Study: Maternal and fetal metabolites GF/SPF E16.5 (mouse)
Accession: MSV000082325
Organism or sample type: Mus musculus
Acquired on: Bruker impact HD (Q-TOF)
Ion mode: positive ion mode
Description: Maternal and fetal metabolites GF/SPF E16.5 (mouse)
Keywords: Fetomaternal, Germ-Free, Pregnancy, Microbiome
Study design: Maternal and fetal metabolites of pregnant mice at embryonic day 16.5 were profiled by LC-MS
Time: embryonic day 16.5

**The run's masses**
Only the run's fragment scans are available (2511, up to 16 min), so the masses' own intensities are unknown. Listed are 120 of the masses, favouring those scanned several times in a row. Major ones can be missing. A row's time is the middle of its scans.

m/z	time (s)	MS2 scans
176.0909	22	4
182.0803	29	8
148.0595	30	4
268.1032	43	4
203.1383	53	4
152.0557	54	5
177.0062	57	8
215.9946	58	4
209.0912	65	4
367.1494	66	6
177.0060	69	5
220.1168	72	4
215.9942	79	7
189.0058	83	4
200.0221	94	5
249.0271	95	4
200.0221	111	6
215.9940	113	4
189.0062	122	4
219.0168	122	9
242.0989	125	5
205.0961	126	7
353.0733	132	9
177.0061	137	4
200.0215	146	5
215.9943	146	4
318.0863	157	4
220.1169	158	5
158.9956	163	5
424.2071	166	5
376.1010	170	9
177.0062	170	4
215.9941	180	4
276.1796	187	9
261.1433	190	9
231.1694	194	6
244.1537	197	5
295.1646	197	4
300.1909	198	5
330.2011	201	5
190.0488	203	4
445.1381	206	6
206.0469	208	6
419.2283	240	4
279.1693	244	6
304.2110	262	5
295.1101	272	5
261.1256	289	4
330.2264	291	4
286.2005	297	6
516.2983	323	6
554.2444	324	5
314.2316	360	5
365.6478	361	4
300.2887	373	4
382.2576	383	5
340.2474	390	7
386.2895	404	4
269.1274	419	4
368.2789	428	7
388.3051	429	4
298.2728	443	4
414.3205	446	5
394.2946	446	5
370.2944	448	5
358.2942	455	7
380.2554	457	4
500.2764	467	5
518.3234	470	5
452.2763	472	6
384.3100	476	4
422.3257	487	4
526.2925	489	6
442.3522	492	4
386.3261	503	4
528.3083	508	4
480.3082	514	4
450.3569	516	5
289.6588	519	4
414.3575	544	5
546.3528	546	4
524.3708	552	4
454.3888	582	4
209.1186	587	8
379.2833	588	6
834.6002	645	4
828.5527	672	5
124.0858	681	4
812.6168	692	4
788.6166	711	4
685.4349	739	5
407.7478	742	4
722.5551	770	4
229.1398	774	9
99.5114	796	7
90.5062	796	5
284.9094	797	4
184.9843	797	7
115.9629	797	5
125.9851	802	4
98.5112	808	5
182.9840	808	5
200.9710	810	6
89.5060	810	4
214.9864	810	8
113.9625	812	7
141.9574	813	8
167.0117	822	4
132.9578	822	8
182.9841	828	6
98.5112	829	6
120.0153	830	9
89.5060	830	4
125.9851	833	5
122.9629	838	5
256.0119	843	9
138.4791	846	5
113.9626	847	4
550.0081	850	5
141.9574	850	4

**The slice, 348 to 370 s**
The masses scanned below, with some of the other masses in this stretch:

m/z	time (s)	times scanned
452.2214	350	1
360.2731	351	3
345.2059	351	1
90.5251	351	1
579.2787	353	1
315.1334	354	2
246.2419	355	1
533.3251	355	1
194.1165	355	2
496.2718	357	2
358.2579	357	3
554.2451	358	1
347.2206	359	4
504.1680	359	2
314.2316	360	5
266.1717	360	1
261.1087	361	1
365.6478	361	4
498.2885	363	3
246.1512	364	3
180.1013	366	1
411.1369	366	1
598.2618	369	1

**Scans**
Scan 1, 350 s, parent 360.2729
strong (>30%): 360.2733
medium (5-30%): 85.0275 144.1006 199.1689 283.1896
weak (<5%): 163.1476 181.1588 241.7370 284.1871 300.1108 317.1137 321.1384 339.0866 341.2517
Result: Lipid: CAR 12:0;O (C19H37NO5, [M+H]+).
Peaks: 360.2733 C19H38NO5+ (precursor); 283.1896 C16H27O4+; 199.1689 C12H23O2+; 181.1588 C12H21O+; 163.1476 C12H19+; 144.1006 C7H14NO2+; 85.0275 C4H5O2+

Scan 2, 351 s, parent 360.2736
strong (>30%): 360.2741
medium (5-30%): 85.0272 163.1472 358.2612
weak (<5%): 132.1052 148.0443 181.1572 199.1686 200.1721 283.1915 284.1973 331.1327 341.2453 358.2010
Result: Tentative composition C19H38NO5+. (p = 0.82). Class: Fatty Acyls.
Peaks: 360.2741 C19H38NO5+ (precursor); 199.1686 C12H23O2+; 181.1572 C12H21O+; 163.1472 C12H19+; 85.0272 C4H5O2+

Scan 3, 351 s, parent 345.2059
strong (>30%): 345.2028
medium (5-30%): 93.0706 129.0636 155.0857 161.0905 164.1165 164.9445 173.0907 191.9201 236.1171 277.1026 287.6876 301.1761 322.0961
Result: Tentative composition C21H29O4+. Much of the strong signal is not assigned to this ion.

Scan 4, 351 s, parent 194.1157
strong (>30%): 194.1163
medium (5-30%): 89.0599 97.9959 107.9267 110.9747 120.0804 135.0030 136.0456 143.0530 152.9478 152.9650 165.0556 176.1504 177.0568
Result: Tentative composition C11H16NO2+. This scan alone may not settle the call.

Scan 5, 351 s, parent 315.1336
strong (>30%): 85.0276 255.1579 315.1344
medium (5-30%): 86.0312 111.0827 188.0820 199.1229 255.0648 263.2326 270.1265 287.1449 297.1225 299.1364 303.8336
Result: Tentative composition C17H19N2O4+.

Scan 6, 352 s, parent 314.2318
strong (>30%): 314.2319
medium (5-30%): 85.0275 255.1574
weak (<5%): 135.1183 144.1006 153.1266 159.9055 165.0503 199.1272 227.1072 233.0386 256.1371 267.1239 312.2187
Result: Fragments are those of a acylcarnitine. Mass fits CAR 10:1, C17H31NO4, as [M+H]+.
Peaks: 314.2319 C17H32NO4+ (precursor); 255.1574 C14H23O4+; 153.1266 C10H17O+; 144.1006 C7H14NO2+; 85.0275 C4H5O2+

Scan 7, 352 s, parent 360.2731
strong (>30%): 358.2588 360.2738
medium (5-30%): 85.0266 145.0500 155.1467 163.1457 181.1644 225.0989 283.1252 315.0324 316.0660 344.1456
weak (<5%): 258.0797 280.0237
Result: Tentative composition C19H38NO5+. This scan alone may not settle the call.

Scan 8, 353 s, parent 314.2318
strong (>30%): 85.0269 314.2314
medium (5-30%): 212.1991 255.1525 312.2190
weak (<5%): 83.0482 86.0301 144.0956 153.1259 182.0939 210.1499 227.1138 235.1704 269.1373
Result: Ion formula C17H32NO4+; adduct and structure open. (p = 0.97).
Peaks: 314.2314 C17H32NO4+ (precursor); 212.1991 C13H26NO+; 153.1259 C10H17O+; 85.0269 C4H5O2+; 83.0482 C5H7O+

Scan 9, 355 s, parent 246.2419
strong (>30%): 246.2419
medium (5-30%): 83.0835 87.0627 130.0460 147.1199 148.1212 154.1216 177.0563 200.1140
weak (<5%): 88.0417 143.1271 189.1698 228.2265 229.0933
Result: No annotation.

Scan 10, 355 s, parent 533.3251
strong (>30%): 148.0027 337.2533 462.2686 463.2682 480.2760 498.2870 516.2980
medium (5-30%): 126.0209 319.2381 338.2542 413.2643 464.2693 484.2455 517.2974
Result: [M+NH4]+ of C26H45NO7S; probably Taurocholic acid, CC(CCC(=O)NCCS(=O)(=O)O)C1CCC2C3C(O)CC4CC(O)CCC4(C)C3CC(O)C12C or a near isomer. (p = 0.81). Class: Steroids and steroid derivatives.
Structure candidates for C26H45NO7S [M+NH4]+, most likely first: Taurocholic acid, CC(CCC(=O)NCCS(=O)(=O)O)C1CCC2C3C(O)CC4CC(O)CCC4(C)C3CC(O)C12C, p=0.42; CC(CCC(=O)NCCS(=O)(=O)O)C1CCC2C3(O)CCC4CC(O)CCC4(C)C3CC(O)C12C, p=0.09; CC(CCC(=O)NCCS(=O)(=O)O)C1CCC2C3C(O)CC4CC(O)CCC4(C)C3(O)CCC12C, p=0.05; CC1CC(O)CC2CC(O)C3C(CC(O)C4(C)C(C(C)CCC(=O)NCCS(=O)(=O)O)CCC34)C12, p=0.05; CC(CCC(=O)NCCS(=O)(=O)O)C1C(O)CC2C3C(O)CC4CC(O)CCC4(C)C3CCC21C, p=0.04; not listed, p=0.35
Peaks: 516.2980 C26H46NO7S+; 498.2870 C26H44NO6S+; 480.2760 C26H42NO5S+; 463.2682 C23H43O7S+; 126.0209 C2H8NO3S+

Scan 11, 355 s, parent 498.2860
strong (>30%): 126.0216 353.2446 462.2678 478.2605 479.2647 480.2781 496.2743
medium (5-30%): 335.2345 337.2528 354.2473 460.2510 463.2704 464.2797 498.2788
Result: Ion formula C26H44NO6S+; adduct and structure open. (p = 0.99). Class: Steroids and steroid derivatives.
Structure candidates, most likely first: Taurocholic acid, CC(CCC(=O)NCCS(=O)(=O)O)C1CCC2C3C(O)CC4CC(O)CCC4(C)C3CC(O)C12C as [M+H-H2O]+, p=0.16; CC(CCC(=O)NCCS(=O)(=O)O)C1CCC2C3CCC4CC(O)CCC4(C)C3=CC(O)C12C as [M+H]+ (in silico), p=0.04; not listed, p=0.80
Peaks: 480.2781 C26H42NO5S+; 462.2678 C26H40NO4S+; 353.2446 C24H33O2+; 335.2345 C24H31O+; 126.0216 C2H8NO3S+

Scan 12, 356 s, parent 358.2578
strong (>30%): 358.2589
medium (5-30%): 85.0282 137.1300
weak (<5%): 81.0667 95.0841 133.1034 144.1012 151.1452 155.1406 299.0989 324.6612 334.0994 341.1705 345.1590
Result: Lipid: CAR 12:1;O (C19H35NO5, [M+H]+).
Peaks: 358.2589 C19H36NO5+ (precursor); 155.1406 C10H19O+; 144.1012 C7H14NO2+; 95.0841 C7H11+; 85.0282 C4H5O2+

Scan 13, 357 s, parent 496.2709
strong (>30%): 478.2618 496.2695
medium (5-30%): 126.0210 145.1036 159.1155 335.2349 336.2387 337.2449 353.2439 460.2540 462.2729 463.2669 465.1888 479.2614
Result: Tentative composition C26H42NO6S+. (p = 0.85). Class: Steroids and steroid derivatives.
Peaks: 496.2695 C26H42NO6S+ (precursor); 478.2618 C26H40NO5S+; 353.2439 C24H33O2+; 335.2349 C24H31O+; 159.1155 C12H15+; 145.1036 C8H17S+; 126.0210 C2H8NO3S+

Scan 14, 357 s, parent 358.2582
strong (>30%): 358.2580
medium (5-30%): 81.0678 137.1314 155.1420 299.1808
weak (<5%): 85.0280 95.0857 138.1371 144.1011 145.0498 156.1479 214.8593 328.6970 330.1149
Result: Tentative composition C19H36NO5+. (p = 0.59).
Peaks: 358.2580 C19H36NO5+ (precursor); 299.1808 C16H27O5+; 155.1420 C10H19O+; 145.0498 C6H9O4+; 144.1011 C7H14NO2+; 137.1314 C10H17+; 95.0857 C7H11+; 85.0280 C4H5O2+

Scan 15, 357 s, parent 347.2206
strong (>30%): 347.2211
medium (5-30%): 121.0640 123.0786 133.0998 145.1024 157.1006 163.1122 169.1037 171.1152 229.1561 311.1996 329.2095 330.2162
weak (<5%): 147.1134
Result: Likely formula C21H30O4 ([M+H]+, ion C21H31O4+). (p = 0.88). Class: Steroids and steroid derivatives.
Structure candidates for C21H30O4 [M+H]+, most likely first: CC12CCC(=O)CC1=CCC1C2C(O)CC2(C)C(C(=O)CO)CCC12, p=0.44; CC12CC(O)C3C(CCC4=CC(=O)CCC43C)C1CC(O)C2=CCO, p=0.11; CC(=O)C1(O)CCC2C3CC=C4CC(=O)CCC4(C)C3C(O)CC21C, p=0.05; CC(=O)C1CC(O)C2C3CC=C4CC(=O)CCC4(C)C3CC(O)C12C, p=0.03; not listed, p=0.37
Peaks: 347.2211 C21H31O4+ (precursor); 329.2095 C21H29O3+; 311.1996 C21H27O2+; 229.1561 C16H21O+; 171.1152 C13H15+; 163.1122 C11H15O+; 157.1006 C12H13+; 133.0998 C10H13+; 123.0786 C8H11O+; 121.0640 C8H9O+

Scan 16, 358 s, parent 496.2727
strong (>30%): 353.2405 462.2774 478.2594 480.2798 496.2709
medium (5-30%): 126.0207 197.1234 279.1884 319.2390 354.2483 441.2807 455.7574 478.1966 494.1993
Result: Tentative composition C26H42NO6S+. This scan alone may not settle the call.

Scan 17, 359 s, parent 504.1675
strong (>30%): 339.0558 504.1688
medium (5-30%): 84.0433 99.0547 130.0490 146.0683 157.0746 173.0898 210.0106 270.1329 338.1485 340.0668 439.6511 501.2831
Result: Low-mass fragments fit 130.0490 C5H8NO3+, 99.0547 C4H7N2O+.

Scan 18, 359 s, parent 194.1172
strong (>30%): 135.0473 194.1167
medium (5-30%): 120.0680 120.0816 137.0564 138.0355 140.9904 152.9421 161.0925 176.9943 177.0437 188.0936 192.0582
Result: Tentative composition C11H16NO2+. This scan alone may not settle the call.

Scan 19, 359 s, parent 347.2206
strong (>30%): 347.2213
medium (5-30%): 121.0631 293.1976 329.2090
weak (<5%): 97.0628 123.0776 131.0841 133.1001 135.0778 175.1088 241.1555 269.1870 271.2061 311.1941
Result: Likely formula C21H30O4 ([M+H]+, ion C21H31O4+). (p = 0.98). Class: Steroids and steroid derivatives.
Peaks: 347.2213 C21H31O4+ (precursor); 329.2090 C21H29O3+; 271.2061 C19H27O+; 269.1870 C19H25O+; 241.1555 C17H21O+; 133.1001 C10H13+; 131.0841 C10H11+; 121.0631 C8H9O+; 97.0628 C6H9O+

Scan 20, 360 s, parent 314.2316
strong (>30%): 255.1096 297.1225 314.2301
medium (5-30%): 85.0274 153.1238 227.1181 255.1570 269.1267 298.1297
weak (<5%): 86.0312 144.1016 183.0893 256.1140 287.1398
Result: acylcarnitine; CAR 10:1; C17H31NO4; [M+H]+.
Peaks: 314.2301 C17H32NO4+ (precursor); 255.1570 C14H23O4+; 144.1016 C7H14NO2+; 85.0274 C4H5O2+

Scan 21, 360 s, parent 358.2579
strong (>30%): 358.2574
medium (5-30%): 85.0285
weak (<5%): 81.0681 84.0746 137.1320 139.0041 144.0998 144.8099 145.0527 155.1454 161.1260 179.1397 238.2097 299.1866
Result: acylcarnitine; CAR 12:1;O; C19H35NO5; [M+H]+.
Peaks: 358.2574 C19H36NO5+ (precursor); 144.0998 C7H14NO2+; 137.1320 C10H17+; 85.0285 C4H5O2+; 81.0681 C6H9+

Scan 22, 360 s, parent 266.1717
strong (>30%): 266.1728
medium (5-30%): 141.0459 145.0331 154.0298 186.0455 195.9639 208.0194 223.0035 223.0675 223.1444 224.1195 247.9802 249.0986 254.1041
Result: Ion formula C13H25NNaO3+; adduct and structure open. Another ion of the same compound would help confirm this.

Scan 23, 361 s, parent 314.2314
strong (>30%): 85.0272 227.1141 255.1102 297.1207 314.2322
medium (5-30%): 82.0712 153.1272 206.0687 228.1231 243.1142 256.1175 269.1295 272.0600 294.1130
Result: Ion formula C17H32NO4+; adduct and structure open. This scan alone may not settle the call.

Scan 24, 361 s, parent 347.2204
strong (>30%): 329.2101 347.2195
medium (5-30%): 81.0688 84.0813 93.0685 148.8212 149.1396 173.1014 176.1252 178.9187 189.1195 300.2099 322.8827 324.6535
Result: Mass differences fit H2O to 329.2101. Low-mass fragments fit 149.1396 C5H17N4O+, 84.0813 C5H10N+. Commonly read as 84.0813 (lysine or pipecolate immonium), though other structures fit.

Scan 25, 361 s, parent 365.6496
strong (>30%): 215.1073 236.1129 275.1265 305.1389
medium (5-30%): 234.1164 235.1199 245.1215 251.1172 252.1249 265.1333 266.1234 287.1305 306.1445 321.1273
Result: No annotation.

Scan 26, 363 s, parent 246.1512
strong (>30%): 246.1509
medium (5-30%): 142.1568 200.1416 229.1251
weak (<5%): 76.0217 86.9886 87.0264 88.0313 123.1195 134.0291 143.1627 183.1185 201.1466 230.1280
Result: [M+H]+ of C12H23NO2S; best candidate, uncertain: 2-octyl-1,3-thiazolidine-4-carboxylic acid, CCCCCCCCC1NC(C(=O)O)CS1. (p = 0.64). Class: Carboxylic acids and derivatives. This scan alone may not settle the call.
Structure candidates for C12H23NO2S [M+H]+, most likely first: 2-octyl-1,3-thiazolidine-4-carboxylic acid, CCCCCCCCC1NC(C(=O)O)CS1, p=0.64; not listed, p=0.36
Peaks: 246.1509 C12H24NO2S+ (precursor); 229.1251 C12H21O2S+; 183.1185 C11H19S+; 142.1568 C9H20N+; 87.0264 C4H7S+; 86.9886 C3H3OS+; 76.0217 C2H6NS+

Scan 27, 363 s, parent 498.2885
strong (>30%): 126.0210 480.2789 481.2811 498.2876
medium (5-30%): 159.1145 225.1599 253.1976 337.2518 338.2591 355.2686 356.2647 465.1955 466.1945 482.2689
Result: Tentative composition C26H44NO6S+. (p = 0.84). Class: Steroids and steroid derivatives.
Peaks: 498.2876 C26H44NO6S+ (precursor); 480.2789 C26H42NO5S+; 253.1976 C16H29S+; 159.1145 C12H15+; 126.0210 C2H8NO3S+

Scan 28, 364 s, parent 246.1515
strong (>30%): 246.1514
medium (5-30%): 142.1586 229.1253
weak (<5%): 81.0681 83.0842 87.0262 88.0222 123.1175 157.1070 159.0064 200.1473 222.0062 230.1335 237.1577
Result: [M+H]+ of C12H23NO2S; best candidate, uncertain: 2-octyl-1,3-thiazolidine-4-carboxylic acid, CCCCCCCCC1NC(C(=O)O)CS1. (p = 0.66). Class: Carboxylic acids and derivatives.
Structure candidates for C12H23NO2S [M+H]+, most likely first: 2-octyl-1,3-thiazolidine-4-carboxylic acid, CCCCCCCCC1NC(C(=O)O)CS1, p=0.66; not listed, p=0.34
Peaks: 246.1514 C12H24NO2S+ (precursor); 229.1253 C12H21O2S+; 200.1473 C11H22NS+; 142.1586 C9H20N+; 123.1175 C9H15+; 88.0222 C3H6NS+; 87.0262 C4H7S+; 83.0842 C6H11+; 81.0681 C6H9+

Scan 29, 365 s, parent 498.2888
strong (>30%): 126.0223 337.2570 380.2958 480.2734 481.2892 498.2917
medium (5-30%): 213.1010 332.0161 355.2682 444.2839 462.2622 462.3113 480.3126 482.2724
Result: Tentative composition C26H44NO6S+. (p = 0.82). Class: Steroids and steroid derivatives.
Peaks: 480.2734 C26H42NO5S+; 462.2622 C26H40NO4S+; 337.2570 C17H37O6+; 126.0223 C2H8NO3S+

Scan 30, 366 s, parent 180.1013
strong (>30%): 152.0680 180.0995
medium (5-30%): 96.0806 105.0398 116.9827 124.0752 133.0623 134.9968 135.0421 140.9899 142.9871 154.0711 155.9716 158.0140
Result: Likely formula C10H13NO2 ([M+H]+, ion C10H14NO2+). Much of the strong signal is not assigned to this ion.

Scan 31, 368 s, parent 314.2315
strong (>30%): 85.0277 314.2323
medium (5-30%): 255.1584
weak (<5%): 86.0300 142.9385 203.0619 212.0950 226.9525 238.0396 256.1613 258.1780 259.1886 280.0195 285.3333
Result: Ion formula C17H32NO4+; adduct and structure open. (p = 0.98). Class: Fatty Acyls.
Peaks: 314.2323 C17H32NO4+ (precursor); 259.1886 C14H27O4+; 255.1584 C14H23O4+; 85.0277 C4H5O2+

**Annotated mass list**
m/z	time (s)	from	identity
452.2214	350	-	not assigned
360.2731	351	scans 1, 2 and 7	CAR 12:0;O, C19H37NO5 [M+H]+
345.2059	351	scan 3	tentatively C21H29O4+ (the spectrum may be mixed)
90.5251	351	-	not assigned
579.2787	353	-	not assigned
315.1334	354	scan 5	tentatively C17H19N2O4+
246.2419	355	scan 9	not assigned
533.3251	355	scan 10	likely Taurocholic acid or an isomer, C26H45NO7S [M+NH4]+
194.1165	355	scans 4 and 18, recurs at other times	tentatively C11H16NO2+ (perhaps background, or a peak's tail)
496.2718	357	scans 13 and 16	tentatively C26H42NO6S+
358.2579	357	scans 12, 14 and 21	CAR 12:1;O, C19H35NO5 [M+H]+
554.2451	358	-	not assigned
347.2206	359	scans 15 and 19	probably C21H30O4 [M+H]+
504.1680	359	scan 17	not assigned
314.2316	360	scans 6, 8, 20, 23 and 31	CAR 10:1, C17H31NO4 [M+H]+
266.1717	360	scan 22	probably C13H25NNaO3+
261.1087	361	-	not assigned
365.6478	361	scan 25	not assigned
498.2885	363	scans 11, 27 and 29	C26H44NO6S+
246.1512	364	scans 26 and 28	tentatively 2-octyl-1,3-thiazolidine-4-carboxylic acid, C12H23NO2S [M+H]+
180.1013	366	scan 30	probably C10H13NO2 [M+H]+ (the spectrum may be mixed)
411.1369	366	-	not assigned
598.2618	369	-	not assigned